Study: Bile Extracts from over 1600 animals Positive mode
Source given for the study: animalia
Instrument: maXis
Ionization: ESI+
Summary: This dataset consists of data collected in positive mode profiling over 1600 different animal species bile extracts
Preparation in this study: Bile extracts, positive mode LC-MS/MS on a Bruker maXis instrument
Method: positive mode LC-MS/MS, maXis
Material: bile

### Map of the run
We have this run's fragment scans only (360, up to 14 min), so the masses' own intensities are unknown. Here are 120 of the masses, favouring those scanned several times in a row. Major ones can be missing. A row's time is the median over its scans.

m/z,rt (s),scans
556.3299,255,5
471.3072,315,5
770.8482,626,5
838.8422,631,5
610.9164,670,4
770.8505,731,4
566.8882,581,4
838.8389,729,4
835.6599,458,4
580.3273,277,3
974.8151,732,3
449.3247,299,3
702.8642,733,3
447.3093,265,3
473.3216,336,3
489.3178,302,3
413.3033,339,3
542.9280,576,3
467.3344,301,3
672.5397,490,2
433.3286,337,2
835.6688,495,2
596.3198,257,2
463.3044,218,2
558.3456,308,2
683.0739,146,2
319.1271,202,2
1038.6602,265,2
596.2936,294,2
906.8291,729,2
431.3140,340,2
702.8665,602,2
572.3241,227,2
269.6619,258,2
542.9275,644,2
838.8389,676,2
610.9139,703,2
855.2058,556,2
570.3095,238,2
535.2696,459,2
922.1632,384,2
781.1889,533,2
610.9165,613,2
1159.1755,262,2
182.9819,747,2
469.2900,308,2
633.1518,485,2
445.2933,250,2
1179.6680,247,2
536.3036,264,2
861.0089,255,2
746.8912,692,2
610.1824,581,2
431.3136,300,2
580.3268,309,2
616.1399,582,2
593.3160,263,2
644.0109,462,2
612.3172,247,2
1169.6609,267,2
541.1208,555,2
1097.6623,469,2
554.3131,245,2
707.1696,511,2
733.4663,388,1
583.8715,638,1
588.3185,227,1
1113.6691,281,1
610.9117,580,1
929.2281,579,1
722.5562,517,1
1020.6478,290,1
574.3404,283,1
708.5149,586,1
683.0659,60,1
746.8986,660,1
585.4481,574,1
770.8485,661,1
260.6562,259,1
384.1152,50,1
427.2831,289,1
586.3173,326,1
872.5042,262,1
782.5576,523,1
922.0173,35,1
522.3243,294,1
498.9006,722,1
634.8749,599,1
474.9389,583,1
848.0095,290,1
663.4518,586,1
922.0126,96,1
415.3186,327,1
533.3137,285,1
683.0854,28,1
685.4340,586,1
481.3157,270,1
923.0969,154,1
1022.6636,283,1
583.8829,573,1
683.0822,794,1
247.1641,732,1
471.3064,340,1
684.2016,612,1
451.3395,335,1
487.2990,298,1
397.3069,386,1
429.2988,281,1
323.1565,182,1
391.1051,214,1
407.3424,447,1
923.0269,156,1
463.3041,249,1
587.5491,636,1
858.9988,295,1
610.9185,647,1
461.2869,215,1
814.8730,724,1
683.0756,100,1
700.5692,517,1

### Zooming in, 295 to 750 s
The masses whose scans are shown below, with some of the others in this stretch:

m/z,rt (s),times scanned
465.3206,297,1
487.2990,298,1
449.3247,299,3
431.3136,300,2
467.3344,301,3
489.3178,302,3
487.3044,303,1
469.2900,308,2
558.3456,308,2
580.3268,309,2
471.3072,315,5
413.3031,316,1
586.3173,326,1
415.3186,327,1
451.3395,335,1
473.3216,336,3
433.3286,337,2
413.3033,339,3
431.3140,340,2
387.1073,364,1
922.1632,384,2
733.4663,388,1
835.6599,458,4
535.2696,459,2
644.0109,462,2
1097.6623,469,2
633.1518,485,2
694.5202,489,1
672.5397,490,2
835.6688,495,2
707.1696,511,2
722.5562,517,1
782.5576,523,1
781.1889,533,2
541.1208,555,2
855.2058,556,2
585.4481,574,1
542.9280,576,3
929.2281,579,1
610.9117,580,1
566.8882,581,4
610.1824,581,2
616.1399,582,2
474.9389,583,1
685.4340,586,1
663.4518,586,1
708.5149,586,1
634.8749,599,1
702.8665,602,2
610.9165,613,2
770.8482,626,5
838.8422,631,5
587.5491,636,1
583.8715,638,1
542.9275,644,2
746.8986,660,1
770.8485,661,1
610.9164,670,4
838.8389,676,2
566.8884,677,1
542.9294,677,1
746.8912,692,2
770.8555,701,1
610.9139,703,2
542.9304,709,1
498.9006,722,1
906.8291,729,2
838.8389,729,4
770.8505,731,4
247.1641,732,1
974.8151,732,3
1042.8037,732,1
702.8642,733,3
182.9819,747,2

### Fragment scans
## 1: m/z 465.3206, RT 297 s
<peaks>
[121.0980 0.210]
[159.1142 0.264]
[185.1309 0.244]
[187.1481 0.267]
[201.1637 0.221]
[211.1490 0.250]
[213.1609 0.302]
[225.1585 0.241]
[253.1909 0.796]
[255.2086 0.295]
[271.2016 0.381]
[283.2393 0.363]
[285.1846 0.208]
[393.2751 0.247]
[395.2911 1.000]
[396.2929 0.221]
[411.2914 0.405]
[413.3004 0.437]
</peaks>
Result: Tentative composition C27H45O6+. Much of the strong signal is not assigned to this ion.

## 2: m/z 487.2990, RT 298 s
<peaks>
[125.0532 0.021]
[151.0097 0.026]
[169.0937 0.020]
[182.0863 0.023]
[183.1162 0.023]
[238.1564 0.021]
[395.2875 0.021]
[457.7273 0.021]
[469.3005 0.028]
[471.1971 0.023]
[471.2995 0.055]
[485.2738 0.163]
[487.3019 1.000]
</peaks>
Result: Tentative composition C27H44NaO6+. Another ion of the same compound would help confirm this.

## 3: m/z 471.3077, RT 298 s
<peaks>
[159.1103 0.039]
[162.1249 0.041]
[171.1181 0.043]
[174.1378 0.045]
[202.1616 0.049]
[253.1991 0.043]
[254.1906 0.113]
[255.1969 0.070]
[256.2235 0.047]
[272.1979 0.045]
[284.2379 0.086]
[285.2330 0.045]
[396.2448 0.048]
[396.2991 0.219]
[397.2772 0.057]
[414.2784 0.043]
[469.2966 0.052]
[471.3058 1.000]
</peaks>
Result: Ion formula C27H44NaO5+; adduct and structure open. Another ion of the same compound would help confirm this.

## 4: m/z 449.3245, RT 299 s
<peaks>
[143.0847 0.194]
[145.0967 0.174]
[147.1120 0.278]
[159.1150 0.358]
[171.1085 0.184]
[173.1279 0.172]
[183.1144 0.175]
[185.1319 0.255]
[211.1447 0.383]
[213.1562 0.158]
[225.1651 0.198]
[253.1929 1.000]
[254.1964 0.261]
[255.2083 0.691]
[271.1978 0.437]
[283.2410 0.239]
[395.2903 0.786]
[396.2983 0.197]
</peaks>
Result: Ion formula C27H45O5+; adduct and structure open. This scan alone may not settle the call. Much of the strong signal is not assigned to this ion.

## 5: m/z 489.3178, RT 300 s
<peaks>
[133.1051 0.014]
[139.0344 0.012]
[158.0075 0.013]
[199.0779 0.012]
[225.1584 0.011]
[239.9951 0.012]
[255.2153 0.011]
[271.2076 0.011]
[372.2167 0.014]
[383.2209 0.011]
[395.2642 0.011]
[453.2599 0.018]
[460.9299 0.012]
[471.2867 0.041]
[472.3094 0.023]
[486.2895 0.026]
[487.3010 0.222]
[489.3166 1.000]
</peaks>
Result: Ion formula C27H46NaO6+; adduct and structure open. This scan alone may not settle the call.

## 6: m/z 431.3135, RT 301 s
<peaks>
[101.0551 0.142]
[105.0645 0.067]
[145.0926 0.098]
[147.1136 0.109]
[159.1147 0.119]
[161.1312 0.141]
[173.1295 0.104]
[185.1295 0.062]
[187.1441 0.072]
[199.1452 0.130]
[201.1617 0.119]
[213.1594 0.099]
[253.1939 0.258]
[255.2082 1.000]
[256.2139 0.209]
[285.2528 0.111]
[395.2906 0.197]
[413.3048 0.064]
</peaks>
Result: Ion formula C27H43O4+; adduct and structure open. This scan alone may not settle the call. (p = 0.95).
Peak formulas, by exact mass: m/z 161.1312 C12H17+; m/z 201.1617 C15H21+; m/z 253.1939 C19H25+; m/z 255.2082 C19H27+; m/z 395.2906 C27H39O2+ (2 H2O lost); m/z 413.3048 C27H41O3+ (H2O lost)

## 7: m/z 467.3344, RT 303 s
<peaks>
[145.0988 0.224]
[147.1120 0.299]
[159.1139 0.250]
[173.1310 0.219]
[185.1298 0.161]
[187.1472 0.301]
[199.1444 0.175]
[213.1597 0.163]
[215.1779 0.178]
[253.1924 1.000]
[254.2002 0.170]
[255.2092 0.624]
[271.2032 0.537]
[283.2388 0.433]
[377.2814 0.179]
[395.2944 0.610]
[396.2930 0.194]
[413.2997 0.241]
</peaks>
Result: Ion formula C27H47O6+; adduct and structure open. This scan alone may not settle the call. Much of the strong signal is not assigned to this ion.

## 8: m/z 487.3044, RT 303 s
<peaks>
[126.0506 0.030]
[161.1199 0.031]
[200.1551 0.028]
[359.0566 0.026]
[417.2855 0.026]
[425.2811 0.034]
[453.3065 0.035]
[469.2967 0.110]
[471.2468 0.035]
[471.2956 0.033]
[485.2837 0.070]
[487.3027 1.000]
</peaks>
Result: Ion formula C29H43O6+; adduct and structure open. This scan alone may not settle the call.

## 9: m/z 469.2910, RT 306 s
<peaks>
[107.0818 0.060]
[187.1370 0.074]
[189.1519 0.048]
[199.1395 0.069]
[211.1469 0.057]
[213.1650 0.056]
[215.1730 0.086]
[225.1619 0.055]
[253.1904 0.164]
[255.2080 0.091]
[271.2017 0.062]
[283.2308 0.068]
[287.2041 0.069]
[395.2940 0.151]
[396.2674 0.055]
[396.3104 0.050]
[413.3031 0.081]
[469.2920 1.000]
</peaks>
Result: Losses from the precursor: C2H2O3 to 395.2940. No confident formula. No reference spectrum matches.

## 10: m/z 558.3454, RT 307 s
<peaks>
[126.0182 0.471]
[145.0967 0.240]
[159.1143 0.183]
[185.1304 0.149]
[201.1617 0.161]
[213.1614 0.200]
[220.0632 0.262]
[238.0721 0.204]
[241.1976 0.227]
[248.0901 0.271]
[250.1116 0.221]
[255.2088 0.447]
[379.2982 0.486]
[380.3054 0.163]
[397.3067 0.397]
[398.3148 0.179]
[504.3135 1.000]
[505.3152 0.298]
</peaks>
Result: Likely formula C29H51NO7S ([M+H]+, ion C29H52NO7S+). (p = 0.85). Likely class: Steroids and steroid derivatives.
Peak formulas, by exact mass: m/z 126.0182 C5H4NO3+; m/z 185.1304 C14H17+; m/z 201.1617 C15H21+; m/z 213.1614 C16H21+; m/z 220.0632 C8H14NO4S+; m/z 241.1976 C15H29S+; m/z 248.0901 C13H14NO4+; m/z 250.1116 C10H20NO4S+; m/z 255.2088 C19H27+; m/z 379.2982 C27H39O+; m/z 397.3067 C27H41O2+; m/z 504.3135 C29H46NO4S+ (3 H2O lost)
Chance of each structure for C29H51NO7S [M+H]+: 6% CC(CCC(O)C(C)C1CCC2C3CCC4CC(O)CCC4(C)C3CC(O)C12C)C(=O)NCCS(=O)(=O)O (in silico); 4% CC(CCC(O)C(C)C1CCC2C3C(O)CC4CC(O)CCC4(C)C3CCC12C)C(=O)NCCS(=O)(=O)O (in silico); 3% CC(CCCC(C)C1CCC2C3C(O)CC4CC(O)CCC4(C)C3CC(O)C12C)C(=O)NCCS(=O)(=O)O; 87% other

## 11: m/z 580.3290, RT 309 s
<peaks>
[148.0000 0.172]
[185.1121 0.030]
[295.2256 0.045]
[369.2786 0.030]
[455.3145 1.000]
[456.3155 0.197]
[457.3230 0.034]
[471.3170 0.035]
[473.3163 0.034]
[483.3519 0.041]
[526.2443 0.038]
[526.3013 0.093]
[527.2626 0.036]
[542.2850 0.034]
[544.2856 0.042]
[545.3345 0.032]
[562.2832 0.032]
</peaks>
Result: Comes out with scan 10, and the two masses fit one molecule, C29H51NO7S, as [M+H]+ there and [M+Na]+ here. So this ion is probably C29H51NNaO7S+.
Peak formulas, by exact mass: m/z 148.0000 C5H3NNaO3+; m/z 483.3519 C28H51O4S+ (CNNaO3 lost)
Chance of each structure for C29H51NO7S [M+Na]+: 6% CC(CCCC(C)C1CCC2C3C(O)CC4CC(O)CCC4(C)C3CC(O)C12C)C(=O)NCCS(=O)(=O)O; 4% CC(CCCC(C)C1C(O)CC2C3C(O)CC4CC(O)CCC4(C)C3CCC21C)C(=O)NCCS(=O)(=O)O (in silico); 3% CC(CCC(O)C(C)C1CCC2C3CCC4CC(O)CCC4(C)C3CC(O)C12C)C(=O)NCCS(=O)(=O)O (in silico); 87% other

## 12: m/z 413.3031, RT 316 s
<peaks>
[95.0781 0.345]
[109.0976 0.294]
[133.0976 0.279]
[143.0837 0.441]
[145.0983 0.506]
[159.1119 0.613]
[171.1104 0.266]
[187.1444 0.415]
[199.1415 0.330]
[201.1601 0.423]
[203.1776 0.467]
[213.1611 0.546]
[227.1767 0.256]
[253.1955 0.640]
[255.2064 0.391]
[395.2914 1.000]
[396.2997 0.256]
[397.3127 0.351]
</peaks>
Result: Tentative composition C27H41O3+. Much of the strong signal is not assigned to this ion.

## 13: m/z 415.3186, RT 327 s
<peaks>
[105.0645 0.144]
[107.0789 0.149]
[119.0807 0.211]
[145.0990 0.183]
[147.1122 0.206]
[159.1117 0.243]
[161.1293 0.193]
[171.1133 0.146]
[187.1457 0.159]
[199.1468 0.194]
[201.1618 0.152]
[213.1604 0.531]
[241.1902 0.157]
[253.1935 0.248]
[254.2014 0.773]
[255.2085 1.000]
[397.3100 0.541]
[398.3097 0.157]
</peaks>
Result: Ion formula C27H43O3+; adduct and structure open. This scan alone may not settle the call. Much of the strong signal is not assigned to this ion.

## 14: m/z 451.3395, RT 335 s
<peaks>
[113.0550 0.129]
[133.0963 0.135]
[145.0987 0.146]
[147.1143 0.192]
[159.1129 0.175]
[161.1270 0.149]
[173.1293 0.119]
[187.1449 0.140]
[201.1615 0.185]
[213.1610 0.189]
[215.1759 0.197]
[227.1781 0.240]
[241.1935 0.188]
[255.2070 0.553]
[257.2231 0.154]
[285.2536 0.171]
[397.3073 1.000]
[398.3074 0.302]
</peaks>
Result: Ion formula C27H47O5+; adduct and structure open. This scan alone may not settle the call. Much of the strong signal is not assigned to this ion.

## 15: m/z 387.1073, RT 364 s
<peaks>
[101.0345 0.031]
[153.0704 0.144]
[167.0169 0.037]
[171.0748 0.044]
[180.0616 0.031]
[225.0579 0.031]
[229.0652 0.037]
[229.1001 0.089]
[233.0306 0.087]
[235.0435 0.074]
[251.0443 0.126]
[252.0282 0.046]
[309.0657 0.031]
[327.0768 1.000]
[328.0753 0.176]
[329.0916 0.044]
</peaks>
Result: Tentative formulas, best first: C21H15N4O4+ 0.11. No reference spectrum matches.

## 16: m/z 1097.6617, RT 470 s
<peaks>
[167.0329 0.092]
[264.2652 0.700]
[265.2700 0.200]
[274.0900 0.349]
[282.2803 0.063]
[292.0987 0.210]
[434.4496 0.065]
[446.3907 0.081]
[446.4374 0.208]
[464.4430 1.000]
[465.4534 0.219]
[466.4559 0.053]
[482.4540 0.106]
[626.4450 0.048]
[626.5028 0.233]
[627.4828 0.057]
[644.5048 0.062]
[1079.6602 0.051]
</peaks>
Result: [M+H]+ of C53H96N2O21; a weak lead is GM3 d18:1/12:0, CCCCCCCCCCCCCC=CC(O)C(COC1OC(CO)C(OC2OC(CO)C(O)C(OC3(C(=O)O)CC(O)C(NC(C)=O)C(C(O)C(O)CO)O3)C2O)C(O)C1O)NC(=O)CCCCCCCCCCC or something close to it. (p = 0.52).
Peak formulas, by exact mass: m/z 167.0329 C8H7O4+; m/z 274.0900 C11H16NO7+; m/z 282.2803 C18H36NO+; m/z 446.4374 C30H56NO+; m/z 464.4430 C30H58NO2+; m/z 482.4540 C30H60NO3+; m/z 626.4450 C31H64NO11+; m/z 626.5028 C36H68NO7+; m/z 644.5048 C36H70NO8+
Chance of each structure for C53H96N2O21 [M+H]+: 40% GM3 d18:1/12:0, CCCCCCCCCCCCCC=CC(O)C(COC1OC(CO)C(OC2OC(CO)C(O)C(OC3(C(=O)O)CC(O)C(NC(C)=O)C(C(O)C(O)CO)O3)C2O)C(O)C1O)NC(=O)CCCCCCCCCCC; 60% other

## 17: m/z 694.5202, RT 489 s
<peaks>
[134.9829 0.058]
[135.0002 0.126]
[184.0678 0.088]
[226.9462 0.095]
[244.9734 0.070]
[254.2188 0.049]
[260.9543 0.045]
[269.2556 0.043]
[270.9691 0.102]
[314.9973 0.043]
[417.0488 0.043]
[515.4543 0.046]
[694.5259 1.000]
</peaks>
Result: Ion formula C38H73NNaO8+; adduct and structure open. This scan alone may not settle the call.

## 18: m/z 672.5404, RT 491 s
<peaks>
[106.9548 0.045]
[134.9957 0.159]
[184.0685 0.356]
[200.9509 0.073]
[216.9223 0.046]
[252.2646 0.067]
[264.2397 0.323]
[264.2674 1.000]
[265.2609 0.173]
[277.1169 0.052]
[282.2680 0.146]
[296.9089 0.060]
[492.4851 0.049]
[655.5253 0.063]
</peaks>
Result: [M+H]+ of HexCer 18:1;O2/14:0, C38H73NO8 (rule-based lipid annotation).
Peak formulas, by exact mass: m/z 264.2674 C18H34N+

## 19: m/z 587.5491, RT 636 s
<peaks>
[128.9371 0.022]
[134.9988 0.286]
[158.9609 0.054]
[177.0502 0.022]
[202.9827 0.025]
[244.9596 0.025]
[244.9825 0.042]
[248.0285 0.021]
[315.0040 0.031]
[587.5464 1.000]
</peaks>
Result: Likely inorganic or metal-containing ion. This scan alone may not settle the call. (p = 0.78)

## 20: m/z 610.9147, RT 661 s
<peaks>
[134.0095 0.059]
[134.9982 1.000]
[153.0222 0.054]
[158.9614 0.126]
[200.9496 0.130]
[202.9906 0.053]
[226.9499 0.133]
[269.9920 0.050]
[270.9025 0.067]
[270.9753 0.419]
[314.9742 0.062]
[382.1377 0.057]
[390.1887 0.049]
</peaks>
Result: Likely inorganic or metal-containing ion. This scan alone may not settle the call. (p = 0.78)

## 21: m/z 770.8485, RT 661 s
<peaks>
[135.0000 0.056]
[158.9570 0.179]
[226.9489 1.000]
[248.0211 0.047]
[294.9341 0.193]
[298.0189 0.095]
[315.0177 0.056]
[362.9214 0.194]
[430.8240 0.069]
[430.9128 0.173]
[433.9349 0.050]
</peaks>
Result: Likely salt cluster ion. (p = 0.90)

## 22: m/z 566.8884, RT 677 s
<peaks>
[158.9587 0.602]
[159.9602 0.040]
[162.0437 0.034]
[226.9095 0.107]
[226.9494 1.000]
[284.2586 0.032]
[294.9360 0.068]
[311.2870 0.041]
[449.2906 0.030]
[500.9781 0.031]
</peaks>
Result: Likely salt cluster ion. (p = 0.86)

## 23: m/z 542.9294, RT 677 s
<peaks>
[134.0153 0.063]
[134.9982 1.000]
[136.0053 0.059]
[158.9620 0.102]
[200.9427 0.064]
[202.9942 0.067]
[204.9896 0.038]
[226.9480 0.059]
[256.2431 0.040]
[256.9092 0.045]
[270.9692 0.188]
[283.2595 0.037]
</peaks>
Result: Likely inorganic or metal-containing ion. This scan alone may not settle the call. (p = 0.64)

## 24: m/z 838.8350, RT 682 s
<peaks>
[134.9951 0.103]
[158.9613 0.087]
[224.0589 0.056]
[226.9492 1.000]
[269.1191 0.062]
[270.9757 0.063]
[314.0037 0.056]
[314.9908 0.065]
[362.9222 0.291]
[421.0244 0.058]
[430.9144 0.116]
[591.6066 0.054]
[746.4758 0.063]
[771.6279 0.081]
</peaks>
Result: Likely salt cluster ion. (p = 0.89)

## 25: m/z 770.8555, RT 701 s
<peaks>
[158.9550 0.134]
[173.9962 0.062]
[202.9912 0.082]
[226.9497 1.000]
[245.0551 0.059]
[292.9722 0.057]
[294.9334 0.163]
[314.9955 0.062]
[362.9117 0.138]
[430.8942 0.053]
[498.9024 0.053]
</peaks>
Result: Likely salt cluster ion. This scan alone may not settle the call. (p = 0.88)

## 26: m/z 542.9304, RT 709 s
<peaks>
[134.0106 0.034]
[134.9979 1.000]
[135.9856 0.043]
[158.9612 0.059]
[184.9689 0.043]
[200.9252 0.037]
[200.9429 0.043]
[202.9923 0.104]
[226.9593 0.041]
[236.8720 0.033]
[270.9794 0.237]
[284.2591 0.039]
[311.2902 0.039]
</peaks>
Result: Likely inorganic or metal-containing ion. This scan alone may not settle the call. (p = 0.60)

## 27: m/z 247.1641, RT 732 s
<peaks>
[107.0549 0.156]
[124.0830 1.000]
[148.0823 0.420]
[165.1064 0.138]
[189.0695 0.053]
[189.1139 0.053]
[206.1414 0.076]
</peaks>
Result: Tentative composition C12H19N6+. This scan alone may not settle the call. Much of the strong signal is not assigned to this ion.

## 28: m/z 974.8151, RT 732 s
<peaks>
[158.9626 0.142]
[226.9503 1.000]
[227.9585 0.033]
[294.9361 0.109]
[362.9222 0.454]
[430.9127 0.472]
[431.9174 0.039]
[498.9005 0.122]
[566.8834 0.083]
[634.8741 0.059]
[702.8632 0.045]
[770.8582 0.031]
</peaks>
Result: Likely salt cluster ion. (p = 0.65)

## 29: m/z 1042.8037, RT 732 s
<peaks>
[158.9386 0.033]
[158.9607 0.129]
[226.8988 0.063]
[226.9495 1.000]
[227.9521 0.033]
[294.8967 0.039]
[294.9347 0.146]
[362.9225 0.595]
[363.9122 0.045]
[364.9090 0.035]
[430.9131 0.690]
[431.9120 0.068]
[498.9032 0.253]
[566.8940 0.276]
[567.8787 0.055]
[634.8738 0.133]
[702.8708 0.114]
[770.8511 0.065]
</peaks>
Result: Likely salt cluster ion. (p = 0.94)

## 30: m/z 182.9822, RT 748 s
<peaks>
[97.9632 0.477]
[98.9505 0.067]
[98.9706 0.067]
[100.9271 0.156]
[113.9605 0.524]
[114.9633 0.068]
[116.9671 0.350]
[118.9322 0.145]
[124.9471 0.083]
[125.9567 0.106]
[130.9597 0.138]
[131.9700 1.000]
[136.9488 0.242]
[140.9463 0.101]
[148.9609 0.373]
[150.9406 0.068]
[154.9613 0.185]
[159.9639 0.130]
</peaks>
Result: Likely inorganic or metal-containing ion. (p = 0.80)

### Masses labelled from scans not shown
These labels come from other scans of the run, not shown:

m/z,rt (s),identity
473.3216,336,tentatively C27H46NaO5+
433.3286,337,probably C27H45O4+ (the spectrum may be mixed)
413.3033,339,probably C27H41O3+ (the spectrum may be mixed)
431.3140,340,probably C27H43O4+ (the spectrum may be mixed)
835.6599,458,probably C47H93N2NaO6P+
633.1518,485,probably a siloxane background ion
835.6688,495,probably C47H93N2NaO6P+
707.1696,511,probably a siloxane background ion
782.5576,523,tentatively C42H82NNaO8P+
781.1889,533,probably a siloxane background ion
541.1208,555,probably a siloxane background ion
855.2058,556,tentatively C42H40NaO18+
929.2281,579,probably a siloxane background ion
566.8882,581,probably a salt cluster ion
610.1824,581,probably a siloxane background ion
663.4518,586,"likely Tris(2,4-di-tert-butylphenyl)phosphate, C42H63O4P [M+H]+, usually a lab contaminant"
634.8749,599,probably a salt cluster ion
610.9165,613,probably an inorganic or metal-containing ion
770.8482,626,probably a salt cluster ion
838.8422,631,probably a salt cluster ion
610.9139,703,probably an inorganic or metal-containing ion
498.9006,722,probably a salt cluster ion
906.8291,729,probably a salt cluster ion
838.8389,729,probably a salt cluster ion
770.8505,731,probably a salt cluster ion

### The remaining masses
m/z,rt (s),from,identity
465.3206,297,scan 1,tentatively C27H45O6+ (the spectrum may be mixed)
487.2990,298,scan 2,tentatively C27H44NaO6+
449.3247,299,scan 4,probably C27H45O5+ (the spectrum may be mixed)
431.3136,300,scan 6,probably C27H43O4+
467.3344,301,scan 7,probably C27H47O6+ (the spectrum may be mixed)
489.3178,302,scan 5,probably C27H46NaO6+
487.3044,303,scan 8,probably C29H43O6+
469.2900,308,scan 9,not assigned
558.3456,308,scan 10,probably C29H51NO7S [M+H]+
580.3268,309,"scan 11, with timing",probably [M+Na]+ of the molecule that gives 558.3456 (C29H51NO7S)
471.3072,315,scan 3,probably C27H44NaO5+
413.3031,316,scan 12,tentatively C27H41O3+ (the spectrum may be mixed)
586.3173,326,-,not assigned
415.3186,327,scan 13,probably C27H43O3+ (the spectrum may be mixed)
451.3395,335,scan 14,probably C27H47O5+ (the spectrum may be mixed)
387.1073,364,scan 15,not assigned
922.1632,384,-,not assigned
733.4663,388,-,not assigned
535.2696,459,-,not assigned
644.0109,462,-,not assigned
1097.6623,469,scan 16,"tentatively GM3 d18:1/12:0 or an isomer, C53H96N2O21 [M+H]+"
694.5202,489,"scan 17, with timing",probably [M+Na]+ of the molecule that gives 672.5397 (HexCer 18:1;O2/14:0)
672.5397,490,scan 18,"HexCer 18:1;O2/14:0, C38H73NO8 [M+H]+"
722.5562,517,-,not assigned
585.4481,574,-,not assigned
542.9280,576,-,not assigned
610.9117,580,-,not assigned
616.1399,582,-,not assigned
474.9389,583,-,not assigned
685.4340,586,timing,"probably [M+Na]+ of the molecule that gives 663.4518 (likely Tris(2,4-di-tert-butylphenyl)phosphate), usually a lab contaminant"
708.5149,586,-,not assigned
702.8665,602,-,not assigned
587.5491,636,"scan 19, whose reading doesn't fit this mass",not assigned
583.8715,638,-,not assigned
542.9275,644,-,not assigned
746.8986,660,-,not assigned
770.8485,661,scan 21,probably a salt cluster ion
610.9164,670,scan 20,probably an inorganic or metal-containing ion
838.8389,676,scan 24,probably a salt cluster ion
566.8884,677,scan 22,probably a salt cluster ion
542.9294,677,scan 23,probably an inorganic or metal-containing ion
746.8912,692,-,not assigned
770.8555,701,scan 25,probably a salt cluster ion
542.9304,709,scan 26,probably an inorganic or metal-containing ion
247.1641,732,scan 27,tentatively C12H19N6+ (the spectrum may be mixed)
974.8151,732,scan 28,probably a salt cluster ion
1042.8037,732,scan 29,probably a salt cluster ion
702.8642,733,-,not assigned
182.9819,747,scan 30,probably an inorganic or metal-containing ion

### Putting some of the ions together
- At 308 s, 2 masses probably come from one molecule, C29H51NO7S: 558.3456 [M+H]+ and 580.3268 [M+Na]+.
- At 490 s, 2 masses probably come from one molecule, HexCer 18:1;O2/14:0 (C38H73NO8): 672.5397 [M+H]+ and 694.5202 [M+Na]+.
- At 586 s, 2 masses probably come from one molecule, likely Tris(2,4-di-tert-butylphenyl)phosphate (C42H63O4P), usually a lab contaminant: 663.4518 [M+H]+ and 685.4340 [M+Na]+.